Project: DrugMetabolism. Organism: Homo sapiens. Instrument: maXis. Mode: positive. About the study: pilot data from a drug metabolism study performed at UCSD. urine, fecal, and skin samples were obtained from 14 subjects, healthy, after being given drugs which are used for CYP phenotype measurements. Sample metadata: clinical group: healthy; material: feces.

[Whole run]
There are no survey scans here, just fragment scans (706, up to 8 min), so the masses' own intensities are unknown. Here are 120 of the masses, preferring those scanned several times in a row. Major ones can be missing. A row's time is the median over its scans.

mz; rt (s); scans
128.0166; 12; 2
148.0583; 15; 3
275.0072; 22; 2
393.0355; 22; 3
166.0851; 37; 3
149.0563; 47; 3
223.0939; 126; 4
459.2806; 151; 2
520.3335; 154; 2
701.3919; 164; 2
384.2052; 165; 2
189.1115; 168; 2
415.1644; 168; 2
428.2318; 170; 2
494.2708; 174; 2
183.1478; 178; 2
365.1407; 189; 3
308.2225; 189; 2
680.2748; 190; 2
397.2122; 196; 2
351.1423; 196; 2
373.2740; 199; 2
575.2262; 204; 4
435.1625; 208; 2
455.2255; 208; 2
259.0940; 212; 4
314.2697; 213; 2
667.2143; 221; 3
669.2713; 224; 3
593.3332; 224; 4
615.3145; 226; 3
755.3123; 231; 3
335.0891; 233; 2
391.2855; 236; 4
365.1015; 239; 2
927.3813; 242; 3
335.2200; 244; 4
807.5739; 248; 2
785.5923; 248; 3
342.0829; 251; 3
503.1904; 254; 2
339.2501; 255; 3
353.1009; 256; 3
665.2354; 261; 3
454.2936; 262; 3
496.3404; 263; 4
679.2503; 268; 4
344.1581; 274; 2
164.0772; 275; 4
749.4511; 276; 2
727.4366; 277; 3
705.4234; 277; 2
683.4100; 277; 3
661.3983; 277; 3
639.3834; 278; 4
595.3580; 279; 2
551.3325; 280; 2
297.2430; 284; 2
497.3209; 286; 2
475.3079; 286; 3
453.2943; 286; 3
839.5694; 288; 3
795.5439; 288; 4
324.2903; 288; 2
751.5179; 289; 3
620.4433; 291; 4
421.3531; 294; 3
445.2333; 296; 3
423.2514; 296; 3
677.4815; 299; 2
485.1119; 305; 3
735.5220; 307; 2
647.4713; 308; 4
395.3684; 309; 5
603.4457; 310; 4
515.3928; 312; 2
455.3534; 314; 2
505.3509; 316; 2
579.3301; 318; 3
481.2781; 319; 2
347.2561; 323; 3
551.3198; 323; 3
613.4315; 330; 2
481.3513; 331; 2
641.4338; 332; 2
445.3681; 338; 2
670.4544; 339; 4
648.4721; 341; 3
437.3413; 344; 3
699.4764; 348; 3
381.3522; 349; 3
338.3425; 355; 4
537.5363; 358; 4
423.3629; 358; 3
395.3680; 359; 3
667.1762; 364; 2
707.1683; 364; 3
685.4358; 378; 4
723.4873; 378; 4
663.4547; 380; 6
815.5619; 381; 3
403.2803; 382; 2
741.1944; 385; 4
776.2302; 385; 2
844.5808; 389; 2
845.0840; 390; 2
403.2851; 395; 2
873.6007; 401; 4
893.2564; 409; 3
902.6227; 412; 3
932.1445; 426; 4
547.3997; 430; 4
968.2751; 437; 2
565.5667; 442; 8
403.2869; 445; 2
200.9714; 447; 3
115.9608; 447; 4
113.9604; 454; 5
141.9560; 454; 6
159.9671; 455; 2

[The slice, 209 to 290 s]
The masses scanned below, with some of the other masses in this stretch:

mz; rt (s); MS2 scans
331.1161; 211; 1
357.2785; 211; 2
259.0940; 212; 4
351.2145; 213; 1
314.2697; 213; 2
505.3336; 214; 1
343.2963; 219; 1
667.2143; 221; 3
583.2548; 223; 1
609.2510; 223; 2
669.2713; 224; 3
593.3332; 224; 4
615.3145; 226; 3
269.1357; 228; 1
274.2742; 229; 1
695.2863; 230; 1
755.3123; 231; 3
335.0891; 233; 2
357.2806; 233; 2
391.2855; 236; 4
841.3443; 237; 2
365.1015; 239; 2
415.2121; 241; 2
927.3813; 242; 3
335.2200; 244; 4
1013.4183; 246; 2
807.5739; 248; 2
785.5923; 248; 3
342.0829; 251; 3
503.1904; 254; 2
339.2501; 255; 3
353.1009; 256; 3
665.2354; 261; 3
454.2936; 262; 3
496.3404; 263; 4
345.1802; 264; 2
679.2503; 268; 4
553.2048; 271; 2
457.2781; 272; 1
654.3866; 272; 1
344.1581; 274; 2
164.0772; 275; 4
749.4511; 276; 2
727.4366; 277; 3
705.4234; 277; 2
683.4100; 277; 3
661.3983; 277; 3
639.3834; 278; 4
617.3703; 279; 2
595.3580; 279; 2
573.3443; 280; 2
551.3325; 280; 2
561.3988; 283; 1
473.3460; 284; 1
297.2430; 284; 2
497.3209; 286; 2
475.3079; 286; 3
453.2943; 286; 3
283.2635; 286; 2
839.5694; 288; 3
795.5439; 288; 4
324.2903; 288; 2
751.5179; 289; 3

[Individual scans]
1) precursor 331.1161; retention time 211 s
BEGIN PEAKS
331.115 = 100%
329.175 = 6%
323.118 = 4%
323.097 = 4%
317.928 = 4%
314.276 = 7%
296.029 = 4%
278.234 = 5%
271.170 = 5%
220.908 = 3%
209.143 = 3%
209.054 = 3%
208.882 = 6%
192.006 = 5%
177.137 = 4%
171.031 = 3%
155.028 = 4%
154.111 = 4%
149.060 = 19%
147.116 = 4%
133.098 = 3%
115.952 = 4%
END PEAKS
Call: The ion is C18H19O6+. A better scan would help confirm this.

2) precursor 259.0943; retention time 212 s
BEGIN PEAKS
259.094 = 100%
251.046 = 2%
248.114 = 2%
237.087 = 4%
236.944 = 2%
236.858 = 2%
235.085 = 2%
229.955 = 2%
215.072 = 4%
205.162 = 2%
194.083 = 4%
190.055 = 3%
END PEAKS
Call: Ion formula probably C13H16NaO4+. A better scan would help confirm this.

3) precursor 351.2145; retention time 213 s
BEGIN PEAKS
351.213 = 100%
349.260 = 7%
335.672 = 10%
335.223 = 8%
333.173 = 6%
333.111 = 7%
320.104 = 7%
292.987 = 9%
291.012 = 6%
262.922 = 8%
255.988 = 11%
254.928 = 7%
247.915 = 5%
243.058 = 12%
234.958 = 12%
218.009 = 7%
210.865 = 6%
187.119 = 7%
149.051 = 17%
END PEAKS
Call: Ion formula probably C20H31O5+. A better scan would help confirm this.

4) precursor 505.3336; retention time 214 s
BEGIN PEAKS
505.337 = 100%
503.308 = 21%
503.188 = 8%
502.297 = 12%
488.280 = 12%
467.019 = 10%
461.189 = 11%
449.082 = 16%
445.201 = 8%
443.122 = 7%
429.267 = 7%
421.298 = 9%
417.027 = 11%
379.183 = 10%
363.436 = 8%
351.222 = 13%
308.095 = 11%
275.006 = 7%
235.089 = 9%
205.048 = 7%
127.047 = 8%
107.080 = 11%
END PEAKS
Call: The ion is C24H50NaO9+. Another ion of the same compound would help confirm this. Much of the strong signal is not assigned to this ion.

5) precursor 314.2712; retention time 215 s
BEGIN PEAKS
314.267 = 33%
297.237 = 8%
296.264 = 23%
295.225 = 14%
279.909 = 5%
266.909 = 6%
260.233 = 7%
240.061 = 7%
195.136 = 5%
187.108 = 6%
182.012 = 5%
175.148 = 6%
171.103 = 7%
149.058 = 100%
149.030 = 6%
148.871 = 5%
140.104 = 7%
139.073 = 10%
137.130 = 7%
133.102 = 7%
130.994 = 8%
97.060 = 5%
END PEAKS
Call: Ion formula probably C18H36NO3+. A better scan would help confirm this. Much of the strong signal is not assigned to this ion.

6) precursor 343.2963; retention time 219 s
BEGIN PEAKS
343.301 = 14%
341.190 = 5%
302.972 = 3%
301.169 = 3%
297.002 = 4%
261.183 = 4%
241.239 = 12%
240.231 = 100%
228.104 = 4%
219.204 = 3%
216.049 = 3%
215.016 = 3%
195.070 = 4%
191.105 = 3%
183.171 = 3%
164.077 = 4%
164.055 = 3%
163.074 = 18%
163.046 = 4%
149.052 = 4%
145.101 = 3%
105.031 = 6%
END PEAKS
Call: Ion formula probably C19H39N2O3+. A better scan would help confirm this. (p = 0.86).
Annotated peaks: 163.074: C10H11O2+; 240.231: C15H30NO+ (loss of C4H9NO2)

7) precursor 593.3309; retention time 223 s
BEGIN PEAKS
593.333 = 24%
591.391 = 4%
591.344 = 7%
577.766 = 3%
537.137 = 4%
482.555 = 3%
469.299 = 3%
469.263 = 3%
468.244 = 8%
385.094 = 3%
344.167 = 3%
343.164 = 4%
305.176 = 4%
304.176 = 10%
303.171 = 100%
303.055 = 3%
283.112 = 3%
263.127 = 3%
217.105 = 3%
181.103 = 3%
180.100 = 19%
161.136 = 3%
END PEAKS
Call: [M+H]+ of C33H44N4O6; best candidate, uncertain: Urobilinogen, CCC1=C(C)C(Cc2[nH]c(Cc3[nH]c(CC4NC(=O)C(C)=C4CC)c(C)c3CCC(=O)O)c(CCC(=O)O)c2C)NC1=O. (p = 0.67). Likely class: Tetrapyrroles and derivatives.
Annotated peaks: 180.100: C10H14NO2+; 343.164: C19H23N2O4+; 468.244: C26H34N3O5+ (loss of C7H11NO); 593.333: C33H45N4O6+ precursor
Chance of each structure for C33H44N4O6 [M+H]+: Urobilinogen, CCC1=C(C)C(Cc2[nH]c(Cc3[nH]c(CC4NC(=O)C(C)=C4CC)c(C)c3CCC(=O)O)c(CCC(=O)O)c2C)NC1=O (0.67); CCC1=C(C)C(Cc2[nH]c(Cc3[nH]c(CC4NC(=O)C(CC)=C4C)c(C)c3CCC(=O)O)c(CCC(=O)O)c2C)NC1=O (0.06); something else (0.27)

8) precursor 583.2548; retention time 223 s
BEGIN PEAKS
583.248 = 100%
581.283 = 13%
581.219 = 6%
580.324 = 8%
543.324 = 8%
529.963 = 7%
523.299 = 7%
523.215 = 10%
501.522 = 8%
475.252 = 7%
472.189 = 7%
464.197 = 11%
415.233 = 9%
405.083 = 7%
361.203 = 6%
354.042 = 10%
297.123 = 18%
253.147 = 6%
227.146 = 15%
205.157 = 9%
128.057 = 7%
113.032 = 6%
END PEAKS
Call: Ion formula probably C33H35N4O6+. A better scan would help confirm this.

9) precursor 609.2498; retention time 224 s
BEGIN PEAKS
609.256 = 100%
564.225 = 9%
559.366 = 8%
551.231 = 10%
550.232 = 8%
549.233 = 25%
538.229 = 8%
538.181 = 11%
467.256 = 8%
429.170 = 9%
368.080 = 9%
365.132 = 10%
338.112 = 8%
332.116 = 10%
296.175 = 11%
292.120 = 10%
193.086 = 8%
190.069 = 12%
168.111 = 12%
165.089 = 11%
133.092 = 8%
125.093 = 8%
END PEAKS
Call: Ion formula probably C28H42NaO13+. A better scan would help confirm this.

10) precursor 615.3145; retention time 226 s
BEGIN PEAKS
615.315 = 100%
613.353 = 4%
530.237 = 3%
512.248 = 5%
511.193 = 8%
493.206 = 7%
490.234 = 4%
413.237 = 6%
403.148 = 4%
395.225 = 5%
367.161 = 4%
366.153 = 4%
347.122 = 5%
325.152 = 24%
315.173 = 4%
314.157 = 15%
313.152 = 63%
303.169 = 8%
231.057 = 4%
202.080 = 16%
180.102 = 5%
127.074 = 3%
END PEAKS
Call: Comes out with scan 7, and together they fit one molecule, C33H44N4O6, as [M+H]+ there and [M+Na]+ here. [M+Na]+ of C33H44N4O6; a weak lead is Urobilinogen, CCC1=C(C)C(Cc2[nH]c(Cc3[nH]c(CC4NC(=O)C(C)=C4CC)c(C)c3CCC(=O)O)c(CCC(=O)O)c2C)NC1=O or something close to it. Another ion of the same compound would help confirm this. (p = 0.51).
Annotated peaks: 180.102: C10H14NO2+; 231.057: C6H12N2NaO6+; 403.148: C23H24NaO5+; 615.315: C33H44N4NaO6+ precursor

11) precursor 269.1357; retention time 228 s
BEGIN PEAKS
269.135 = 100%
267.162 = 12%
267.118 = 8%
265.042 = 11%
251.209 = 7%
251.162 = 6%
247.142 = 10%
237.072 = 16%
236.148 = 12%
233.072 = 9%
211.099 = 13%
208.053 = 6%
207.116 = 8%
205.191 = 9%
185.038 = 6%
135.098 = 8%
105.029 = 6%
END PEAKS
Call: Ion formula probably C14H21O5+. A better scan would help confirm this.

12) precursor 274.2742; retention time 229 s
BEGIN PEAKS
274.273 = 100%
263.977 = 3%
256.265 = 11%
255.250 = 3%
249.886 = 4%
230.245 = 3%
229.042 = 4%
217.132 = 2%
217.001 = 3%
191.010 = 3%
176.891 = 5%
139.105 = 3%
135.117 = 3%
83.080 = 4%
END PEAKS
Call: Ion formula probably C16H36NO2+.

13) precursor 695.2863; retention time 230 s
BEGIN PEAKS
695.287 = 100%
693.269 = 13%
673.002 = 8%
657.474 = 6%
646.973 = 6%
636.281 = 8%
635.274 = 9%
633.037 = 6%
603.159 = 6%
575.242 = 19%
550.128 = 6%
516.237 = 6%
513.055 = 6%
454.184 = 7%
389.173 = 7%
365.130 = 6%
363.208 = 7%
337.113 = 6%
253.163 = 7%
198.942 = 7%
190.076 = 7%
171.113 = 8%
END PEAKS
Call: Ion formula probably C32H48NaO15+. A better scan would help confirm this.

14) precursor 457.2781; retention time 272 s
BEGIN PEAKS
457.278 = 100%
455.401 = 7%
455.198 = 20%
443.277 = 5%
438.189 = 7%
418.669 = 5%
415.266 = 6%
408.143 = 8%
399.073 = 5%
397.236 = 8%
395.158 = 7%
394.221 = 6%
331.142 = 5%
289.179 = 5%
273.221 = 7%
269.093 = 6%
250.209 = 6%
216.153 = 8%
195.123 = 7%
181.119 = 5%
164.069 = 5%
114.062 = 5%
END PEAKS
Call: Ion formula probably C22H42NaO8+. Another ion of the same compound would help confirm this.

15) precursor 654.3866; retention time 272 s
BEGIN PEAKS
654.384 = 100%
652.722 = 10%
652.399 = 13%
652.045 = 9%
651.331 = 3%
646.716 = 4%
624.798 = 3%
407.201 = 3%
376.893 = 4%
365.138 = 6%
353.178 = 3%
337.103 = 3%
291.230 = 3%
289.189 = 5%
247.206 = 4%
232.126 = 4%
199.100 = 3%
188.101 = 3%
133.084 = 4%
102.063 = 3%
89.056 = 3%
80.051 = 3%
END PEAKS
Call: Fragments with one fitting formula: 80.051 C5H6N+. No confident formula. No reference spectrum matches.

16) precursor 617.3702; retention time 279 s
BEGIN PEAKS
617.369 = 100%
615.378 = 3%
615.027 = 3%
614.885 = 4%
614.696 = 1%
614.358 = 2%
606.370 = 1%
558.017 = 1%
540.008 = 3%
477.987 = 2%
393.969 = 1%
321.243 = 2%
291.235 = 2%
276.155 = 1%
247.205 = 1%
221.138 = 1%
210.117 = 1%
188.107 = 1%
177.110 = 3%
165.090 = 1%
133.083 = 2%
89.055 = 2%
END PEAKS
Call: Ion formula probably C28H57O14+. A better scan would help confirm this.

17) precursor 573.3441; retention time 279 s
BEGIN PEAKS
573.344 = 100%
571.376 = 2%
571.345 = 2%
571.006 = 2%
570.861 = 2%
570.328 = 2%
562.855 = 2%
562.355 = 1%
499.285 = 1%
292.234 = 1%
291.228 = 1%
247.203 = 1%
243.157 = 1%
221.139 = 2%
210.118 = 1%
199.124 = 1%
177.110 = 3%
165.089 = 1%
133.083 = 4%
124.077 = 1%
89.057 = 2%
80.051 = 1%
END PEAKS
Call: Fragments with one fitting formula: 124.077 C7H10NO+, 80.051 C5H6N+. No confident formula. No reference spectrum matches.

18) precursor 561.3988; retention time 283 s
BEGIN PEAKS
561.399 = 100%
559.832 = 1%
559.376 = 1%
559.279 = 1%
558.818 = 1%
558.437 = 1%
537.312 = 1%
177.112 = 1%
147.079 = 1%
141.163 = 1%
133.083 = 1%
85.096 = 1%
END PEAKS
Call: Ion formula probably C28H58NaO9+.

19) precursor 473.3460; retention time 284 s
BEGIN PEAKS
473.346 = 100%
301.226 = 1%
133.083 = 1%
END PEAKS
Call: Ion formula probably C26H49O7+. A better scan would help confirm this.

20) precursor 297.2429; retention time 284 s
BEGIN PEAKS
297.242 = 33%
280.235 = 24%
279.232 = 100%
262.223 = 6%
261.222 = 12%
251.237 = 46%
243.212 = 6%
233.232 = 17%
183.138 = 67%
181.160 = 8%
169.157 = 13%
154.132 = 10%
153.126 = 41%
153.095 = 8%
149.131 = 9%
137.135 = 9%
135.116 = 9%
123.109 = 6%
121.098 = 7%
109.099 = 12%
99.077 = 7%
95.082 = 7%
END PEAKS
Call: Ion C18H33O3+, likely [M+H]+ of C18H32O3; structure open. (p = 0.83).
Annotated peaks: 135.116: C10H15+ (loss of C8H18O3); 149.131: C11H17+ (loss of C7H16O3); 153.126: C10H17O+ (loss of C8H16O2); 169.157: C11H21O+ (loss of C7H12O2); 183.138: C11H19O2+ (loss of C7H14O); 243.212: C18H27+ (loss of 3 H2O); 251.237: C17H31O+ (loss of CH2O2); 261.222: C18H29O+ (loss of 2 H2O); 279.232: C18H31O2+ (loss of H2O); 297.242: C18H33O3+ precursor

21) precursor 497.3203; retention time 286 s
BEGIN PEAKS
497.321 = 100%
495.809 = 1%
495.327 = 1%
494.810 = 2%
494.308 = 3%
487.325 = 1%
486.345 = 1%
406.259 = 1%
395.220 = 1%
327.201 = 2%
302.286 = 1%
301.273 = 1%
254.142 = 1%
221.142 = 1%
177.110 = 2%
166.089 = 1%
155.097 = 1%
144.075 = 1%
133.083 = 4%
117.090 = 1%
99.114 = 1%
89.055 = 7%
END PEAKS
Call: Precursor loses C3H9NO2 to 406.259. Fragments with one fitting formula: 144.075 C5H10N3O2+. No confident formula. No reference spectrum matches.

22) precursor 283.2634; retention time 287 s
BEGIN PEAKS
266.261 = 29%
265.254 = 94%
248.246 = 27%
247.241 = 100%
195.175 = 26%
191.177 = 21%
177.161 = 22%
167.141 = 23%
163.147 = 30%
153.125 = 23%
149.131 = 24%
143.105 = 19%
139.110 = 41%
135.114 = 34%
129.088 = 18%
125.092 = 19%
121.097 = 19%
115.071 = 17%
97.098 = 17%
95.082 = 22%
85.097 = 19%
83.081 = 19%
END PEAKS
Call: Ion C18H35O2+, likely [M+H]+ of C18H34O2; structure open. (p = 0.76).
Annotated peaks: 139.110: C9H15O+ (loss of C9H20O); 143.105: C8H15O2+ (loss of C10H20); 149.131: C11H17+; 167.141: C11H19O+ (loss of C7H16O); 195.175: C13H23O+ (loss of C5H12O); 247.241: C18H31+ (loss of 2 H2O); 265.254: C18H33O+ (loss of H2O)

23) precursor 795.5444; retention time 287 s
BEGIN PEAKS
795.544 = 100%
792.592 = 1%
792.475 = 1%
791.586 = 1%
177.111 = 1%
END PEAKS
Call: Ion formula probably C39H80NaO14+. Another ion of the same compound would help confirm this.

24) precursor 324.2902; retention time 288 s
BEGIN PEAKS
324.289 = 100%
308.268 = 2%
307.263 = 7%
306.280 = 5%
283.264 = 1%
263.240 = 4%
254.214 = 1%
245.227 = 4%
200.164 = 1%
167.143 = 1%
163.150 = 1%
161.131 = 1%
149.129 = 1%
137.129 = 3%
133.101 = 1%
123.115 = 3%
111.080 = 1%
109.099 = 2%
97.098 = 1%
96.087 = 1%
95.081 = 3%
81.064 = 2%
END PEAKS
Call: Ion C20H38NO2+, likely [M+H]+ of C20H37NO2; structure open. (p = 0.89).
Annotated peaks: 109.099: C8H13+; 111.080: C7H11O+; 133.101: C10H13+; 161.131: C12H17+; 167.143: C11H19O+ (loss of C9H19NO); 200.164: C11H22NO2+ (loss of C9H16); 245.227: C18H29+; 283.264: C18H35O2+ (loss of C2H3N); 306.280: C20H36NO+ (loss of H2O); 307.263: C20H35O2+ (loss of NH3); 324.289: C20H38NO2+ precursor

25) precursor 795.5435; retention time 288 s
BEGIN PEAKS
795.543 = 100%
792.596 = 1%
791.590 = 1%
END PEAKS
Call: Ion formula probably C39H80NaO14+. Another ion of the same compound would help confirm this.

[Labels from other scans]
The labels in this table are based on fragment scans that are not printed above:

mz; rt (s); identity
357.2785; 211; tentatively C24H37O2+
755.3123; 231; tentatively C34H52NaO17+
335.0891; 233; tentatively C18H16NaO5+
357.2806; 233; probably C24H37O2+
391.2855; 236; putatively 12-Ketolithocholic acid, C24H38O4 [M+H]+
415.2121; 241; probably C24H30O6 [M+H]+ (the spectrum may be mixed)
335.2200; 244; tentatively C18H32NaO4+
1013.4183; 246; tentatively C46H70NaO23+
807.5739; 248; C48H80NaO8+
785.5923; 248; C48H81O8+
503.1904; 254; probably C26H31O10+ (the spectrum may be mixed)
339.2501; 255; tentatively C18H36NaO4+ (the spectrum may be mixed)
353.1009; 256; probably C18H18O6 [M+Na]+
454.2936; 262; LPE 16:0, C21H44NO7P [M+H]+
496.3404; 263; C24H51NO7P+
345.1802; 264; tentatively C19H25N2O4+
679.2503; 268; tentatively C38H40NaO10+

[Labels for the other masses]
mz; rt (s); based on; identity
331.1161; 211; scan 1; probably C18H19O6+
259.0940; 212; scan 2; tentatively C13H16NaO4+
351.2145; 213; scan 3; tentatively C20H31O5+
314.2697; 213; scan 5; tentatively C18H36NO3+ (the spectrum may be mixed)
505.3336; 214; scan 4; probably C24H50NaO9+ (the spectrum may be mixed)
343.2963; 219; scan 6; tentatively C19H39N2O3+
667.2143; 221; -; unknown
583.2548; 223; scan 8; tentatively C33H35N4O6+
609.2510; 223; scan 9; tentatively C28H42NaO13+
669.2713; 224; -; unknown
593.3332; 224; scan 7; tentatively Urobilinogen, C33H44N4O6 [M+H]+
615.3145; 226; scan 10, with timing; probably [M+Na]+ of the molecule that gives 593.3332 (tentatively Urobilinogen)
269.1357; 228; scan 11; tentatively C14H21O5+
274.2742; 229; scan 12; tentatively C16H36NO2+
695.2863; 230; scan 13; tentatively C32H48NaO15+
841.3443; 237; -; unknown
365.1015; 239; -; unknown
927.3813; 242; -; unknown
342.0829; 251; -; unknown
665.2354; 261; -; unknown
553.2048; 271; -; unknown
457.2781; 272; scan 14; tentatively C22H42NaO8+
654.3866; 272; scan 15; unknown
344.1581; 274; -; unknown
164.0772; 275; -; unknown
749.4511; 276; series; likely an ethoxylated polymer, one of a series with steps of C2H4O
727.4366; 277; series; likely an ethoxylated polymer, one of a series with steps of C2H4O
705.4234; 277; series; likely an ethoxylated polymer, one of a series with steps of C2H4O
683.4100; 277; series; likely an ethoxylated polymer, one of a series with steps of C2H4O
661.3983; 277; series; likely an ethoxylated polymer, one of a series with steps of C2H4O
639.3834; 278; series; likely an ethoxylated polymer, one of a series with steps of C2H4O
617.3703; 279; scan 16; tentatively C28H57O14+, in a PEG-type series, so probably a contaminant
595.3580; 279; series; likely an ethoxylated polymer, one of a series with steps of C2H4O
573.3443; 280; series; likely an ethoxylated polymer, one of a series with steps of C2H4O
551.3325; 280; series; likely an ethoxylated polymer, one of a series with steps of C2H4O
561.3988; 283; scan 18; tentatively C28H58NaO9+
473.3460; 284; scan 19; tentatively C26H49O7+
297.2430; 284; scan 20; probably C18H32O3 [M+H]+
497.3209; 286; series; likely an ethoxylated polymer, one of a series with steps of C2H4O
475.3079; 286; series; likely an ethoxylated polymer, one of a series with steps of C2H4O
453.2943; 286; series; likely an ethoxylated polymer, one of a series with steps of C2H4O
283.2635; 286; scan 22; probably C18H34O2 [M+H]+
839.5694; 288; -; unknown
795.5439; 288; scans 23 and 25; tentatively C39H80NaO14+
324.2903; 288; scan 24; probably C20H37NO2 [M+H]+
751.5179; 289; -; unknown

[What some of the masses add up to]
- At 224 s, 2 masses probably come from one molecule, tentatively Urobilinogen (C33H44N4O6): 593.3332 [M+H]+ and 615.3145 [M+Na]+.